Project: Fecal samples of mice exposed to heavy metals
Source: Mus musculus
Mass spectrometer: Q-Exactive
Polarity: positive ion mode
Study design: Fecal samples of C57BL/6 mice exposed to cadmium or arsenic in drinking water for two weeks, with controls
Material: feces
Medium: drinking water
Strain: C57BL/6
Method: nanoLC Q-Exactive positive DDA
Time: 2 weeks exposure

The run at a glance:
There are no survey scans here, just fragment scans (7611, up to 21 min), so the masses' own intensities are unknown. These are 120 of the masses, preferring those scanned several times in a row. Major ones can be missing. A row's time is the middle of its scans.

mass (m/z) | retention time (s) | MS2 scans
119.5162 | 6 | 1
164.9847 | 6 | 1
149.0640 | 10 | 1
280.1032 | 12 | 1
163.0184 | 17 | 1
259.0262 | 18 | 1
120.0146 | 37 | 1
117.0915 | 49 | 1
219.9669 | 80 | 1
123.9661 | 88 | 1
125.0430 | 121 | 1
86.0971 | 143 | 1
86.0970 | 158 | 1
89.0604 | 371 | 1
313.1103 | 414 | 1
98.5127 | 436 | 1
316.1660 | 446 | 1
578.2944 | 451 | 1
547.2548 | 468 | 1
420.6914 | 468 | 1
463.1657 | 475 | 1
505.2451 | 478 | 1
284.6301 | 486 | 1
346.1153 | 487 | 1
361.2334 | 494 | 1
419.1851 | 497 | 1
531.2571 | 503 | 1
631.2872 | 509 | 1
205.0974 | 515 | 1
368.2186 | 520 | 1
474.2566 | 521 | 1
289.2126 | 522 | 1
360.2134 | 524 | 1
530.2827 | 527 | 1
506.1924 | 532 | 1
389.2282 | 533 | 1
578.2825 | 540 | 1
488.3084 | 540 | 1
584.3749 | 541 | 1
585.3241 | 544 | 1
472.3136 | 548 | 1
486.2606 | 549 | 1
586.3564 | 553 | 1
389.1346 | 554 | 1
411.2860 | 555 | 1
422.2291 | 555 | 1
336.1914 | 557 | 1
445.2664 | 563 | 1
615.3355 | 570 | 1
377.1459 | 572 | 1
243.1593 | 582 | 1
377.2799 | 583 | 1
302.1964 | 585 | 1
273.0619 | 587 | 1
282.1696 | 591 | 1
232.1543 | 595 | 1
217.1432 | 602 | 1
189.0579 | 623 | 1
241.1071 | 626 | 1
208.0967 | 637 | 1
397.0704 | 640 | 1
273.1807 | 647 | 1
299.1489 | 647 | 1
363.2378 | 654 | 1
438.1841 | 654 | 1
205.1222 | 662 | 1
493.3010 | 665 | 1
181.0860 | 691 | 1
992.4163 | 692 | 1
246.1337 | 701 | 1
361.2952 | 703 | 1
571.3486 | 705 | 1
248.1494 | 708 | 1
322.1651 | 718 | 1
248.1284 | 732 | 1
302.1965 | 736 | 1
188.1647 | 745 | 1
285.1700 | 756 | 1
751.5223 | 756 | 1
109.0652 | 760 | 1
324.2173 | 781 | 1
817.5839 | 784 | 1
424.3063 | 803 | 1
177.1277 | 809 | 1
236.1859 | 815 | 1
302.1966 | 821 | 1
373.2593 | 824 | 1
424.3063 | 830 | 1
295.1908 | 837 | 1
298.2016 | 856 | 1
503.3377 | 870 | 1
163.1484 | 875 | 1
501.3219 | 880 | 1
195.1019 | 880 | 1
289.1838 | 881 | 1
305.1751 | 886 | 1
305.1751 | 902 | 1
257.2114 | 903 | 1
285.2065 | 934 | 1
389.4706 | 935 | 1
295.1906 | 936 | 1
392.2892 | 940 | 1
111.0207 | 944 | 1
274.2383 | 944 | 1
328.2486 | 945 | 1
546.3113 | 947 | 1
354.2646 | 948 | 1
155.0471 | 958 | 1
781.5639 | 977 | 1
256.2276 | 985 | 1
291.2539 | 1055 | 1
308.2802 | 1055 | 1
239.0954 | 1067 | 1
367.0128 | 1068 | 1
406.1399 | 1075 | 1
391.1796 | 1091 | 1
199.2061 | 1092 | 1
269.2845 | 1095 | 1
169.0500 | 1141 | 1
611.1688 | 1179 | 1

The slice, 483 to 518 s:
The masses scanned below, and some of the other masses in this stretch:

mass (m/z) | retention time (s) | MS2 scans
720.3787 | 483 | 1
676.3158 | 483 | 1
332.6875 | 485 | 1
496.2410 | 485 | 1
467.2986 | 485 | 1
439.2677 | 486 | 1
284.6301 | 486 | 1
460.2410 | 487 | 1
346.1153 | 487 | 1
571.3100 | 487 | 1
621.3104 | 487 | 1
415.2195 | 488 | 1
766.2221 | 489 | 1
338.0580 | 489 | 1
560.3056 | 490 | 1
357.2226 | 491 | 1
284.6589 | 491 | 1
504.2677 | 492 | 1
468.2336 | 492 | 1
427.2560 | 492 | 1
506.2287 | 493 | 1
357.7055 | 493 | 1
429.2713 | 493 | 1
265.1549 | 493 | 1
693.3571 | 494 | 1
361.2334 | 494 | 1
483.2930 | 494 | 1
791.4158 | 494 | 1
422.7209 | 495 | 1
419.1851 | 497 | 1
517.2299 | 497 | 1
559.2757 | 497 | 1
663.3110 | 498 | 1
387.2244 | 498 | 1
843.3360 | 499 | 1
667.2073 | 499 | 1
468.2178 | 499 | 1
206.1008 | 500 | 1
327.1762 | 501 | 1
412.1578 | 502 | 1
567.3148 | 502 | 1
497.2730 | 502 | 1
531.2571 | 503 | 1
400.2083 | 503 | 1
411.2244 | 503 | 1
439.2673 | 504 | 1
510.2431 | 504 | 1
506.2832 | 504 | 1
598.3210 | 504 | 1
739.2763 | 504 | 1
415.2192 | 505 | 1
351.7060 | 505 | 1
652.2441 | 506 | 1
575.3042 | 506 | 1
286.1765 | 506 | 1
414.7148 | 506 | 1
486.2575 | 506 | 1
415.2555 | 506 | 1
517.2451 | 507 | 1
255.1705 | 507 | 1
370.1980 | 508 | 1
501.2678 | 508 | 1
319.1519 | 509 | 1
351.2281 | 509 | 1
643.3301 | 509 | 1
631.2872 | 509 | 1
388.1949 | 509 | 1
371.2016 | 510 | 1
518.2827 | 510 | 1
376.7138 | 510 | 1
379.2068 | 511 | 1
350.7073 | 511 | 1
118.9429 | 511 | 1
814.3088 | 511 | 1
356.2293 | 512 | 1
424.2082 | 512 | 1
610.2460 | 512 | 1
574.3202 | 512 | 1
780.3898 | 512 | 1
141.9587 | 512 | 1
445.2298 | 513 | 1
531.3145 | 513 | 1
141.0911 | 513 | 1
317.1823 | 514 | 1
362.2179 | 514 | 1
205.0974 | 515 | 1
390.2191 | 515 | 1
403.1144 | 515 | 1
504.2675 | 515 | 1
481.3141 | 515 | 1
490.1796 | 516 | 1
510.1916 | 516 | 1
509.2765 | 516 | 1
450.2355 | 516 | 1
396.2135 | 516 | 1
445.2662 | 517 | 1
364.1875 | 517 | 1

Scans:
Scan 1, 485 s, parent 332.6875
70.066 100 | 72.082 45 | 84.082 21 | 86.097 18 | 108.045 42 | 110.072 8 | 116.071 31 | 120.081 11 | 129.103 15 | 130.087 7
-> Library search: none. No formula scored well. Fragments with one fitting formula: 120.081 C8H10N+, 116.071 C5H10NO2+, 110.072 C5H8N3+, 108.045 C6H6NO+, 86.097 C5H12N+, 84.082 C5H10N+, 72.082 C4H10N+, 70.066 C4H8N+.

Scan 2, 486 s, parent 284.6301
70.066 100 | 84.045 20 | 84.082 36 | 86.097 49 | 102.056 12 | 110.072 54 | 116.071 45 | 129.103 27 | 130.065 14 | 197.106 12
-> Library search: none. No formula scored well. Fragments with one fitting formula: 84.082 C5H10N+, 84.045 C4H6NO+, 70.066 C4H8N+.

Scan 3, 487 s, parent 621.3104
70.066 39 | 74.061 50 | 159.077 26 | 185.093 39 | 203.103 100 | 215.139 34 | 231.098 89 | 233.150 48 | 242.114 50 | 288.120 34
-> Ion formula probably C25H45N6O12+. Estimated probability 0.57.
Annotated peaks: 288.120 = C11H18N3O6+; 242.114 = C10H16N3O4+; 233.150 = C10H21N2O4+; 231.098 = C9H15N2O5+; 215.139 = C10H19N2O3+; 203.103 = C8H15N2O4+; 185.093 = C8H13N2O3+; 159.077 = C6H11N2O3+; 74.061 = C3H8NO+; 70.066 = C4H8N+

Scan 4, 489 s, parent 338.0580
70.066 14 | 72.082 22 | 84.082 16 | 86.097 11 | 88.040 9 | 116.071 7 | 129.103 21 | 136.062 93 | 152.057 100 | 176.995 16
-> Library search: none. No formula scored well. Fragments with one fitting formula: 116.071 C5H10NO2+, 88.040 C3H6NO2+, 86.097 C5H12N+, 84.082 C5H10N+, 72.082 C4H10N+, 70.066 C4H8N+.

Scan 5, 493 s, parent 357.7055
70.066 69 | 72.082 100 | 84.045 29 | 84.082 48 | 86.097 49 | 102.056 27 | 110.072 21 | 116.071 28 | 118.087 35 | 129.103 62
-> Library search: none. No formula scored well. Fragments with one fitting formula: 118.087 C5H12NO2+, 116.071 C5H10NO2+, 110.072 C5H8N3+, 102.056 C4H8NO2+, 86.097 C5H12N+, 84.082 C5H10N+, 84.045 C4H6NO+, 72.082 C4H10N+, 70.066 C4H8N+.

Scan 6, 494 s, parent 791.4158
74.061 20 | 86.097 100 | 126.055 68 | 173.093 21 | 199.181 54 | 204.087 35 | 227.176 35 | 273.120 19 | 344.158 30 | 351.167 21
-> Likely formula C33H58N8O14 ([M+H]+, ion C33H59N8O14+). Estimated probability 0.72.
Annotated peaks: 227.176 = C12H23N2O2+; 204.087 = C8H14NO5+; 199.181 = C11H23N2O+; 173.093 = C7H13N2O3+; 126.055 = C6H8NO2+; 86.097 = C5H12N+; 74.061 = C3H8NO+

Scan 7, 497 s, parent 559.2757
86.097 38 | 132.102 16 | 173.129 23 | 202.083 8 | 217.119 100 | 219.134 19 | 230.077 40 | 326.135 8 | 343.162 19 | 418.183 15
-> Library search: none. No formula scored well. Fragments with one fitting formula: 86.097 C5H12N+.

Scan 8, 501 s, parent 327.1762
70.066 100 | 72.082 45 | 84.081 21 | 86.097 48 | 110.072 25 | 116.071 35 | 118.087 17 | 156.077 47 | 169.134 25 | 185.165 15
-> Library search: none. No formula scored well. Fragments with one fitting formula: 156.077 C6H10N3O2+, 118.087 C5H12NO2+, 116.071 C5H10NO2+, 110.072 C5H8N3+, 86.097 C5H12N+, 84.081 C5H10N+, 72.082 C4H10N+, 70.066 C4H8N+.

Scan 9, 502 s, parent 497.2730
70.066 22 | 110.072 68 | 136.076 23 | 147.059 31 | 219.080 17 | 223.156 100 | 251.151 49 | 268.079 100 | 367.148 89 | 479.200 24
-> Likely formula C22H36N6O7 ([M+H]+, ion C22H37N6O7+). This scan alone may not settle the call. Estimated probability 0.70.
Annotated peaks: 219.080 = C14H9N3+•; 136.076 = C8H10NO+; 110.072 = C5H8N3+; 70.066 = C4H8N+

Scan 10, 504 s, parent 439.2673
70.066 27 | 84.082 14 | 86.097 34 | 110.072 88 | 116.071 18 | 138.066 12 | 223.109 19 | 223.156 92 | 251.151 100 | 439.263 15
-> Likely formula C20H34N6O5 ([M+H]+, ion C20H35N6O5+). Estimated probability 0.96. Likely class: Polypeptides.
Annotated peaks: 439.263 = C20H35N6O5+ (precursor); 251.151 = C12H19N4O2+ (loss of C8H16N2O3); 223.109 = C11H15N2O3+; 138.066 = C6H8N3O+; 116.071 = C5H10NO2+; 110.072 = C5H8N3+; 86.097 = C5H12N+; 84.082 = C5H10N+; 70.066 = C4H8N+

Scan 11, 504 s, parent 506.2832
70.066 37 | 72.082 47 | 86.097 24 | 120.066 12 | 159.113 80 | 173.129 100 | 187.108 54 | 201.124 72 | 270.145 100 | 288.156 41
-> Likely formula C21H39N5O9 ([M+H]+, ion C21H40N5O9+). Estimated probability 0.82.
Annotated peaks: 288.156 = C12H22N3O5+; 270.145 = C12H20N3O4+; 201.124 = C9H17N2O3+; 187.108 = C8H15N2O3+; 173.129 = C8H17N2O2+; 159.113 = C7H15N2O2+; 120.066 = C4H10NO3+; 86.097 = C5H12N+; 72.082 = C4H10N+; 70.066 = C4H8N+

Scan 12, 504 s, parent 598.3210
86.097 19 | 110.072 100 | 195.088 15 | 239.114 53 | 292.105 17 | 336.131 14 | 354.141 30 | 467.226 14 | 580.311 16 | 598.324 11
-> Likely formula C26H43N7O9 ([M+H]+, ion C26H44N7O9+). Estimated probability 1.00.
Annotated peaks: 598.324 = C26H44N7O9+ (precursor); 580.311 = C26H42N7O8+ (loss of H2O); 467.226 = C20H31N6O7+ (loss of C6H13NO2); 354.141 = C14H20N5O6+; 195.088 = C8H11N4O2+; 110.072 = C5H8N3+; 86.097 = C5H12N+

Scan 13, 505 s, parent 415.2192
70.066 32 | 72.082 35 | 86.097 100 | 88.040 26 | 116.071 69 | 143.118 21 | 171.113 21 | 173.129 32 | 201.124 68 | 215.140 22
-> Likely formula C18H30N4O7 ([M+H]+, ion C18H31N4O7+). Estimated probability 0.94.
Annotated peaks: 215.140 = C10H19N2O3+; 201.124 = C9H17N2O3+; 173.129 = C8H17N2O2+; 171.113 = C8H15N2O2+; 143.118 = C7H15N2O+; 116.071 = C5H10NO2+; 88.040 = C3H6NO2+; 86.097 = C5H12N+; 72.082 = C4H10N+; 70.066 = C4H8N+

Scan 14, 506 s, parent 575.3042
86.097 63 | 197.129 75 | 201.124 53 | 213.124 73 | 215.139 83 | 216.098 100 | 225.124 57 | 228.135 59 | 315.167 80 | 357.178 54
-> Likely formula C24H42N6O10 ([M+H]+, ion C24H43N6O10+). Estimated probability 0.99.
Annotated peaks: 228.135 = C10H18N3O3+; 225.124 = C11H17N2O3+; 216.098 = C8H14N3O4+; 215.139 = C10H19N2O3+; 213.124 = C10H17N2O3+; 201.124 = C9H17N2O3+; 197.129 = C10H17N2O2+; 86.097 = C5H12N+

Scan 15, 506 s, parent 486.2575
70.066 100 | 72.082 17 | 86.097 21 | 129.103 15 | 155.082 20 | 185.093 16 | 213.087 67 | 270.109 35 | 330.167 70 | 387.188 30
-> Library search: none. Formula candidates: C24H37N3NaO6+ 0.16. Fragments with one fitting formula: 86.097 C5H12N+, 72.082 C4H10N+, 70.066 C4H8N+.

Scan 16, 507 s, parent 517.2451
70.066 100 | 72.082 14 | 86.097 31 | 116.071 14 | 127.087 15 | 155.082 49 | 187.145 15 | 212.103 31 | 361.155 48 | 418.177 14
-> Likely formula C21H36N6O7S ([M+H]+, ion C21H37N6O7S+). Estimated probability 0.99. Likely class: Polypeptides.
Possible structures for C21H36N6O7S [M+H]+ (probability): 11% CSCCC(NC(=O)CNC(=O)CNC(=O)C1CCCN1C(=O)CNC(=O)C(N)C(C)C)C(=O)O (in silico); 89% not listed
Annotated peaks: 418.177 = C16H28N5O6S+ (loss of C5H9NO); 361.155 = C14H25N4O5S+ (loss of C7H12N2O2); 212.103 = C9H14N3O3+; 187.145 = C9H19N2O2+; 155.082 = C7H11N2O2+; 127.087 = C6H11N2O+; 116.071 = C5H10NO2+; 86.097 = C5H12N+; 72.082 = C4H10N+; 70.066 = C4H8N+

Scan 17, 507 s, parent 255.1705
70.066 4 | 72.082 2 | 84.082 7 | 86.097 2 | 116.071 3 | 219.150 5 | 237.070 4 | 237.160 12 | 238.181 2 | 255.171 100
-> Composition C13H23N2O3+; not identified further. Estimated probability 0.93.
Possible structures for C13H22N2O3 [M+H]+ (probability): 8% 2-amino-6-(3-cyclobut-2-en-1-ylpropanoylamino)hexanoic acid, NC(CCCCNC(=O)CCC1C=CC1)C(=O)O; 8% C#CCCCCC(=O)NC(CCCCN)C(=O)O (in silico); 84% not listed
Annotated peaks: 255.171 = C13H23N2O3+ (precursor); 237.160 = C13H21N2O2+ (loss of H2O); 219.150 = C13H19N2O+ (loss of 2 H2O); 116.071 = C5H10NO2+ (loss of C8H13NO); 86.097 = C5H12N+ (loss of C8H11NO3); 84.082 = C5H10N+ (loss of C8H13NO3); 72.082 = C4H10N+ (loss of C9H13NO3); 70.066 = C4H8N+ (loss of C9H15NO3)

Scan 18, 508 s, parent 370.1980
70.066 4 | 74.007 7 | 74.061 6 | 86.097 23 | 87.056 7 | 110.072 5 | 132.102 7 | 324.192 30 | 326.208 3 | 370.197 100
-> Best formula C17H27N3O6 as [M+H]+; not identified further.
Annotated peaks: 370.197 = C17H28N3O6+ (precursor); 326.208 = C16H28N3O4+ (loss of CO2); 324.192 = C16H26N3O4+ (loss of CH2O2); 132.102 = C6H14NO2+; 110.072 = C5H8N3+; 87.056 = C3H7N2O+; 86.097 = C5H12N+; 74.061 = C3H8NO+; 70.066 = C4H8N+

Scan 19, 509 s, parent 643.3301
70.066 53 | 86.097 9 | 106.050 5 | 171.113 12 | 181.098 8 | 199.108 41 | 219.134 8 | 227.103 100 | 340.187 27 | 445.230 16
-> Likely formula C28H46N6O11 ([M+H]+, ion C28H47N6O11+). Estimated probability 0.99. Likely class: Polypeptides.
Annotated peaks: 445.230 = C19H33N4O8+ (loss of C9H14N2O3); 340.187 = C16H26N3O5+; 227.103 = C10H15N2O4+; 219.134 = C9H19N2O4+; 199.108 = C9H15N2O3+; 181.098 = C9H13N2O2+; 171.113 = C8H15N2O2+; 106.050 = C3H8NO3+; 86.097 = C5H12N+; 70.066 = C4H8N+

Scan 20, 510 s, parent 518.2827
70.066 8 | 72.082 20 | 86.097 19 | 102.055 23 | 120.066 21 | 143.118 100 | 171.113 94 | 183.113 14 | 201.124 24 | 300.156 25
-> Likely formula C22H39N5O9 ([M+H]+, ion C22H40N5O9+). Estimated probability 0.99. Likely class: Carboxylic acids and derivatives.
Annotated peaks: 300.156 = C13H22N3O5+; 201.124 = C9H17N2O3+; 183.113 = C9H15N2O2+; 171.113 = C8H15N2O2+; 143.118 = C7H15N2O+; 120.066 = C4H10NO3+; 102.055 = C4H8NO2+; 86.097 = C5H12N+; 72.082 = C4H10N+; 70.066 = C4H8N+

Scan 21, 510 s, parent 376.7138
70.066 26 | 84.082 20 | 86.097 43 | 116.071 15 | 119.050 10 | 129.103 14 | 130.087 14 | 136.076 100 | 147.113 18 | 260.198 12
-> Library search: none. No formula scored well. Fragments with one fitting formula: 147.113 C6H15N2O2+, 116.071 C5H10NO2+, 86.097 C5H12N+, 84.082 C5H10N+, 70.066 C4H8N+.

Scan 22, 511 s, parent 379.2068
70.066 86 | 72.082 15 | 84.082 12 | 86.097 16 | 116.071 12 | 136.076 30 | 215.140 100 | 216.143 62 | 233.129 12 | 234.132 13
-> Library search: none. Formula candidates: C20H31N2O3S+ 0.09. Fragments with one fitting formula: 116.071 C5H10NO2+, 86.097 C5H12N+, 84.082 C5H10N+, 72.082 C4H10N+, 70.066 C4H8N+.

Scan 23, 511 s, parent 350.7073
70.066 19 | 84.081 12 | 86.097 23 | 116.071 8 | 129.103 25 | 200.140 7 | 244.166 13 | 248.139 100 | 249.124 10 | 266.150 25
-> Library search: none. No formula scored well. Fragments with one fitting formula: 116.071 C5H10NO2+, 86.097 C5H12N+, 84.081 C5H10N+, 70.066 C4H8N+.

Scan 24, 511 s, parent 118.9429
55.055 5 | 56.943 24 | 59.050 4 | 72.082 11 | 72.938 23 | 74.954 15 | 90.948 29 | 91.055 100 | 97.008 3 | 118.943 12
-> Probably not a sample metabolite as such: iron adduct ion, FeCH3O3+. Estimated probability 0.97.

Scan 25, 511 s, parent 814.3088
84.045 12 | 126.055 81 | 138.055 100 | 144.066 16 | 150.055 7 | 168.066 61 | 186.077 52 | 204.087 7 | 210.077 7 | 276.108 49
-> Composition C32H52N3O21+; not identified further. Estimated probability 0.94. Likely class: Organooxygen compounds.
Annotated peaks: 276.108 = C11H18NO7+; 210.077 = C10H12NO4+; 204.087 = C8H14NO5+; 186.077 = C8H12NO4+; 168.066 = C8H10NO3+; 150.055 = C8H8NO2+; 144.066 = C6H10NO3+; 138.055 = C7H8NO2+; 126.055 = C6H8NO2+; 84.045 = C4H6NO+

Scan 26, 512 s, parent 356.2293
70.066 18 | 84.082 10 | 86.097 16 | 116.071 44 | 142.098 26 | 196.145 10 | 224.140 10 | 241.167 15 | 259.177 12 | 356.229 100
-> Likely formula C16H29N5O4 ([M+H]+, ion C16H30N5O4+). Estimated probability 0.99. Likely class: Carboxylic acids and derivatives.
Possible structures for C16H29N5O4 [M+H]+ (probability): 13% CC(C)C(NC(=O)CCCCN=C(N)N)C(=O)N1CCCC1C(=O)O (in silico); 87% not listed
Annotated peaks: 356.229 = C16H30N5O4+ (precursor); 259.177 = C11H23N4O3+ (loss of C5H7NO); 241.167 = C11H21N4O2+ (loss of C5H9NO2); 224.140 = C11H18N3O2+ (loss of C5H12N2O2); 196.145 = C10H18N3O+ (loss of C6H12N2O3); 142.098 = C6H12N3O+; 116.071 = C5H10NO2+; 86.097 = C5H12N+; 84.082 = C5H10N+; 70.066 = C4H8N+

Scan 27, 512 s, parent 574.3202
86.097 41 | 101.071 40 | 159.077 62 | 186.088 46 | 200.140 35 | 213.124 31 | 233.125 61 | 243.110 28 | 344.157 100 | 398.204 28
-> Likely formula C24H43N7O9 ([M+H]+, ion C24H44N7O9+). Estimated probability 0.98.
Annotated peaks: 398.204 = C17H28N5O6+ (loss of C7H16N2O3); 344.157 = C13H22N5O6+; 233.125 = C8H17N4O4+; 213.124 = C10H17N2O3+; 200.140 = C9H18N3O2+; 186.088 = C7H12N3O3+; 159.077 = C6H11N2O3+; 101.071 = C4H9N2O+; 86.097 = C5H12N+

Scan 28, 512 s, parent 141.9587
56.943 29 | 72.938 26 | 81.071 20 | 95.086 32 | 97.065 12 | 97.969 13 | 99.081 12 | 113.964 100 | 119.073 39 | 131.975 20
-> Probably not a sample metabolite as such: iron adduct ion, FeC3H4NO2+. Estimated probability 0.97.

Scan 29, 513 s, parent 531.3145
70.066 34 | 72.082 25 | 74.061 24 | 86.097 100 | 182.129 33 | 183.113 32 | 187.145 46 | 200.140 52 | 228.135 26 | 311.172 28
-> Likely formula C23H42N6O8 ([M+H]+, ion C23H43N6O8+). Estimated probability 0.97. Likely class: Carboxylic acids and derivatives.
Annotated peaks: 228.135 = C10H18N3O3+; 200.140 = C9H18N3O2+; 187.145 = C9H19N2O2+; 183.113 = C9H15N2O2+; 182.129 = C9H16N3O+; 86.097 = C5H12N+; 74.061 = C3H8NO+; 72.082 = C4H10N+; 70.066 = C4H8N+

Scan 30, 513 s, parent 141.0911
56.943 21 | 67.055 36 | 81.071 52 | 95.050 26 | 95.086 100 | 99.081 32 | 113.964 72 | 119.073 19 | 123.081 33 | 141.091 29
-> Likely formula C8H12O2 ([M+H]+, ion C8H13O2+). Estimated probability 0.86.
Annotated peaks: 141.091 = C8H13O2+ (precursor); 123.081 = C8H11O+ (loss of H2O); 99.081 = C6H11O+ (loss of C2H2O); 95.086 = C7H11+ (loss of CH2O2); 95.050 = C6H7O+ (loss of C2H6O); 81.071 = C6H9+ (loss of C2H4O2); 67.055 = C5H7+ (loss of C3H6O2)

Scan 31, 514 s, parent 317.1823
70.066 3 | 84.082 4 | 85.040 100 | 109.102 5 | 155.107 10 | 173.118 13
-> Ion formula probably C13H25N4O5+. The call may need more than this one scan. Estimated probability 0.63.
Annotated peaks: 173.118 = C9H17O3+ (loss of C4H8N4O2); 155.107 = C9H15O2+ (loss of C4H10N4O3); 109.102 = C8H13+; 85.040 = C3H5N2O+

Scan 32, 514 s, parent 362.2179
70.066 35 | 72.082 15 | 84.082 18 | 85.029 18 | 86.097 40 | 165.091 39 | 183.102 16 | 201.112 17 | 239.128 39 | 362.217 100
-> Probably CAR 10:1;O3, C17H31NO7, as [M+H]+. Estimated probability 0.86.
Annotated peaks: 362.217 = C17H32NO7+ (precursor); 201.112 = C10H17O4+ (loss of C7H15NO3); 183.102 = C10H15O3+ (loss of C7H17NO4); 165.091 = C10H13O2+; 86.097 = C5H12N+; 85.029 = C4H5O2+; 84.082 = C5H10N+; 72.082 = C4H10N+; 70.066 = C4H8N+

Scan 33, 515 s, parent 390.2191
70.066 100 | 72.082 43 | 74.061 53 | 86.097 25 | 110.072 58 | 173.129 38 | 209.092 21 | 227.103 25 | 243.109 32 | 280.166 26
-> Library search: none. No formula scored well. Fragments with one fitting formula: 110.072 C5H8N3+, 86.097 C5H12N+, 74.061 C3H8NO+, 72.082 C4H10N+, 70.066 C4H8N+.

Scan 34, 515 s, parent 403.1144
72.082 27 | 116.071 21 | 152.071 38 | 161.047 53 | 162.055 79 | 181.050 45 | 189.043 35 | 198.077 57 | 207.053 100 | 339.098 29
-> Best formula C19H18N2O8 as [M+H]+; not identified further.
Annotated peaks: 339.098 = C18H15N2O5+ (loss of CH2O2 + H2O); 207.053 = C10H9NO4+•; 198.077 = C9H12NO4+; 189.043 = C10H7NO3+•; 181.050 = C9H9O4+; 162.055 = C9H8NO2+; 161.047 = C9H7NO2+•; 152.071 = C8H10NO2+; 116.071 = C5H10NO2+; 72.082 = C4H10N+

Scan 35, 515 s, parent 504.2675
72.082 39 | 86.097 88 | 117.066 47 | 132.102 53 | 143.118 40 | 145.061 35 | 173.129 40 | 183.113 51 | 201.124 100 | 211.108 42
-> Ion formula probably C21H38N5O9+. Estimated probability 0.62.
Possible structures for C21H37N5O9 [M+H]+ (probability): 9% CC(C)CC(NC(=O)C(N)C(C)C)C(=O)NC(CO)C(=O)NC(CCC(=O)O)C(=O)NCC(=O)O; 4% CC(C)CC(NC(=O)CNC(=O)C(CO)NC(=O)C(NC(=O)C(N)CCC(=O)O)C(C)C)C(=O)O (in silico); 3% CC(C)C(NC(=O)CNC(=O)C(NC(=O)C(NC(=O)C(N)CCC(=O)O)C(C)O)C(C)C)C(=O)O; 84% not listed
Annotated peaks: 211.108 = C10H15N2O3+; 201.124 = C9H17N2O3+; 183.113 = C9H15N2O2+; 173.129 = C8H17N2O2+; 145.061 = C5H9N2O3+; 143.118 = C7H15N2O+; 132.102 = C6H14NO2+; 117.066 = C4H9N2O2+; 86.097 = C5H12N+; 72.082 = C4H10N+

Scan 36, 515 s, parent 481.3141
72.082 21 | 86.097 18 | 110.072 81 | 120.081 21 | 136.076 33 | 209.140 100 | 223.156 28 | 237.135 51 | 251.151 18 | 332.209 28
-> Likely formula C23H40N6O5 ([M+H]+, ion C23H41N6O5+). Estimated probability 0.96. Likely class: Polypeptides.
Annotated peaks: 332.209 = C17H26N5O2+ (loss of C6H15NO3); 251.151 = C12H19N4O2+; 237.135 = C11H17N4O2+; 136.076 = C8H10NO+; 120.081 = C8H10N+; 110.072 = C5H8N3+; 86.097 = C5H12N+; 72.082 = C4H10N+

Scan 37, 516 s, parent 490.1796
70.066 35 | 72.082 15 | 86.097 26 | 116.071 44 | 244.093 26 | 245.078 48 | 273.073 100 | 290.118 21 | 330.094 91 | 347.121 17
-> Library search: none. No formula scored well. Fragments with one fitting formula: 116.071 C5H10NO2+, 86.097 C5H12N+, 72.082 C4H10N+, 70.066 C4H8N+.

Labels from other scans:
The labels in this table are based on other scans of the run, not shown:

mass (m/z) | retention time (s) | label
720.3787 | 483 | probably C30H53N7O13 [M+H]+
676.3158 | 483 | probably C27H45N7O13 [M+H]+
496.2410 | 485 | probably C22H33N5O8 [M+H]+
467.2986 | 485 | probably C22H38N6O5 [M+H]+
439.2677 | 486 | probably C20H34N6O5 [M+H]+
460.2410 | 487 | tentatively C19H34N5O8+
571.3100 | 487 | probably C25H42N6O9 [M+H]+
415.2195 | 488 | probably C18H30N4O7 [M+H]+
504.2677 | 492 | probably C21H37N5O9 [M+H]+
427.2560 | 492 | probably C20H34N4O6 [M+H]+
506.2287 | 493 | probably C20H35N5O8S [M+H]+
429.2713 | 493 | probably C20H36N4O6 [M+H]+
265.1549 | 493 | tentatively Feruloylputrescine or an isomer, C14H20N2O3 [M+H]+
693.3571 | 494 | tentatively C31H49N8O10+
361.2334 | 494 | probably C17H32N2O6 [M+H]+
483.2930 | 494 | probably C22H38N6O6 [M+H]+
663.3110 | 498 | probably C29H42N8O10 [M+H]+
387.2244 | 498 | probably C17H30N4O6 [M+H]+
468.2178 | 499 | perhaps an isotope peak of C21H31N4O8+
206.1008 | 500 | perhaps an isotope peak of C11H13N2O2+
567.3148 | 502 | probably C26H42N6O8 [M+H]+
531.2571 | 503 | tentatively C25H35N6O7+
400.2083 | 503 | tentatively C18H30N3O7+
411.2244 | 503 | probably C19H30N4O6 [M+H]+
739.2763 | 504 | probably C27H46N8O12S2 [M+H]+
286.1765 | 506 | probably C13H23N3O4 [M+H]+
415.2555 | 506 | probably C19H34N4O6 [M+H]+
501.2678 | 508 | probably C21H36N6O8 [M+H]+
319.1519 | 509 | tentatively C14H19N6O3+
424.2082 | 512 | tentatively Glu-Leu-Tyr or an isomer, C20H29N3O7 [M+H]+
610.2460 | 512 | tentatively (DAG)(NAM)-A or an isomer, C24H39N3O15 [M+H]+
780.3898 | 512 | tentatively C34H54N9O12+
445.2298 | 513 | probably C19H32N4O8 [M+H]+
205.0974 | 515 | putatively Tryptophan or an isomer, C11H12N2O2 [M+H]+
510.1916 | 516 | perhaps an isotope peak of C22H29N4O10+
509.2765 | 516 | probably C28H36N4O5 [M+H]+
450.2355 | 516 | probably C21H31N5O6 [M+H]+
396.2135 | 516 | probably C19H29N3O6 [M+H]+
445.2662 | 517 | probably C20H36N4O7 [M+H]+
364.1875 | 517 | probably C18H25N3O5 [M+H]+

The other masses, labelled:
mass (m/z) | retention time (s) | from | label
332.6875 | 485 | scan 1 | unknown
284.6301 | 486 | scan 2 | unknown
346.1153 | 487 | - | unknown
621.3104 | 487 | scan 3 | tentatively C25H45N6O12+
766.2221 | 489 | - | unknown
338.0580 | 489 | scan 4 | unknown
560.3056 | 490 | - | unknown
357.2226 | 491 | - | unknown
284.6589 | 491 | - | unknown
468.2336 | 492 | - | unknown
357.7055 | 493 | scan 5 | unknown
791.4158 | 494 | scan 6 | probably C33H58N8O14 [M+H]+
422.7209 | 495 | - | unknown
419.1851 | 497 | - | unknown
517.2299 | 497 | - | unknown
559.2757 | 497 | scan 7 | unknown
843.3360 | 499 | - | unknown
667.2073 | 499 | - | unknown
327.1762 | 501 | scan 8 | unknown
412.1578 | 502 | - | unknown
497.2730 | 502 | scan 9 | probably C22H36N6O7 [M+H]+
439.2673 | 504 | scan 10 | probably C20H34N6O5 [M+H]+
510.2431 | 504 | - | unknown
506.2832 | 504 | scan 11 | probably C21H39N5O9 [M+H]+
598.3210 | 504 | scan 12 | probably C26H43N7O9 [M+H]+
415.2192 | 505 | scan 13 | probably C18H30N4O7 [M+H]+
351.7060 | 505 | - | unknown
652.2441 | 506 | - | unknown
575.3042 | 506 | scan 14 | probably C24H42N6O10 [M+H]+
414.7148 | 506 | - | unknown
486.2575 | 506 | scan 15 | unknown
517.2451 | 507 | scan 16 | probably C21H36N6O7S [M+H]+
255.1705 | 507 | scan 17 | C13H23N2O3+
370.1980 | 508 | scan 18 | probably C17H27N3O6 [M+H]+
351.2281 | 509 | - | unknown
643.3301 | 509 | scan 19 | probably C28H46N6O11 [M+H]+
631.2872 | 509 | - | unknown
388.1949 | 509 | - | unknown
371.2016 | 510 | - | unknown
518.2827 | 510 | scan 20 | probably C22H39N5O9 [M+H]+
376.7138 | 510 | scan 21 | unknown
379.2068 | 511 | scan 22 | unknown
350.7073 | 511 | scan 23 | unknown
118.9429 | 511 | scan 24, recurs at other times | probably an iron adduct ion (perhaps background, or a peak's tail)
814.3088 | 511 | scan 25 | C32H52N3O21+
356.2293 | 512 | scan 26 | probably C16H29N5O4 [M+H]+
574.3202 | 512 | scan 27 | probably C24H43N7O9 [M+H]+
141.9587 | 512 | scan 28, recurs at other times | probably an iron adduct ion (perhaps background, or a peak's tail)
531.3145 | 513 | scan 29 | probably C23H42N6O8 [M+H]+
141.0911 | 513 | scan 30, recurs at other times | probably C8H12O2 [M+H]+ (perhaps background, or a peak's tail)
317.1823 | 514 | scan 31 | tentatively C13H25N4O5+
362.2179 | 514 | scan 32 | likely CAR 10:1;O3, C17H31NO7 [M+H]+
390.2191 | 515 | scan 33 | unknown
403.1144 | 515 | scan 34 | probably C19H18N2O8 [M+H]+
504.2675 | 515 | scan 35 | tentatively C21H38N5O9+
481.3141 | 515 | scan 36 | probably C23H40N6O5 [M+H]+
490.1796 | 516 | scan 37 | unknown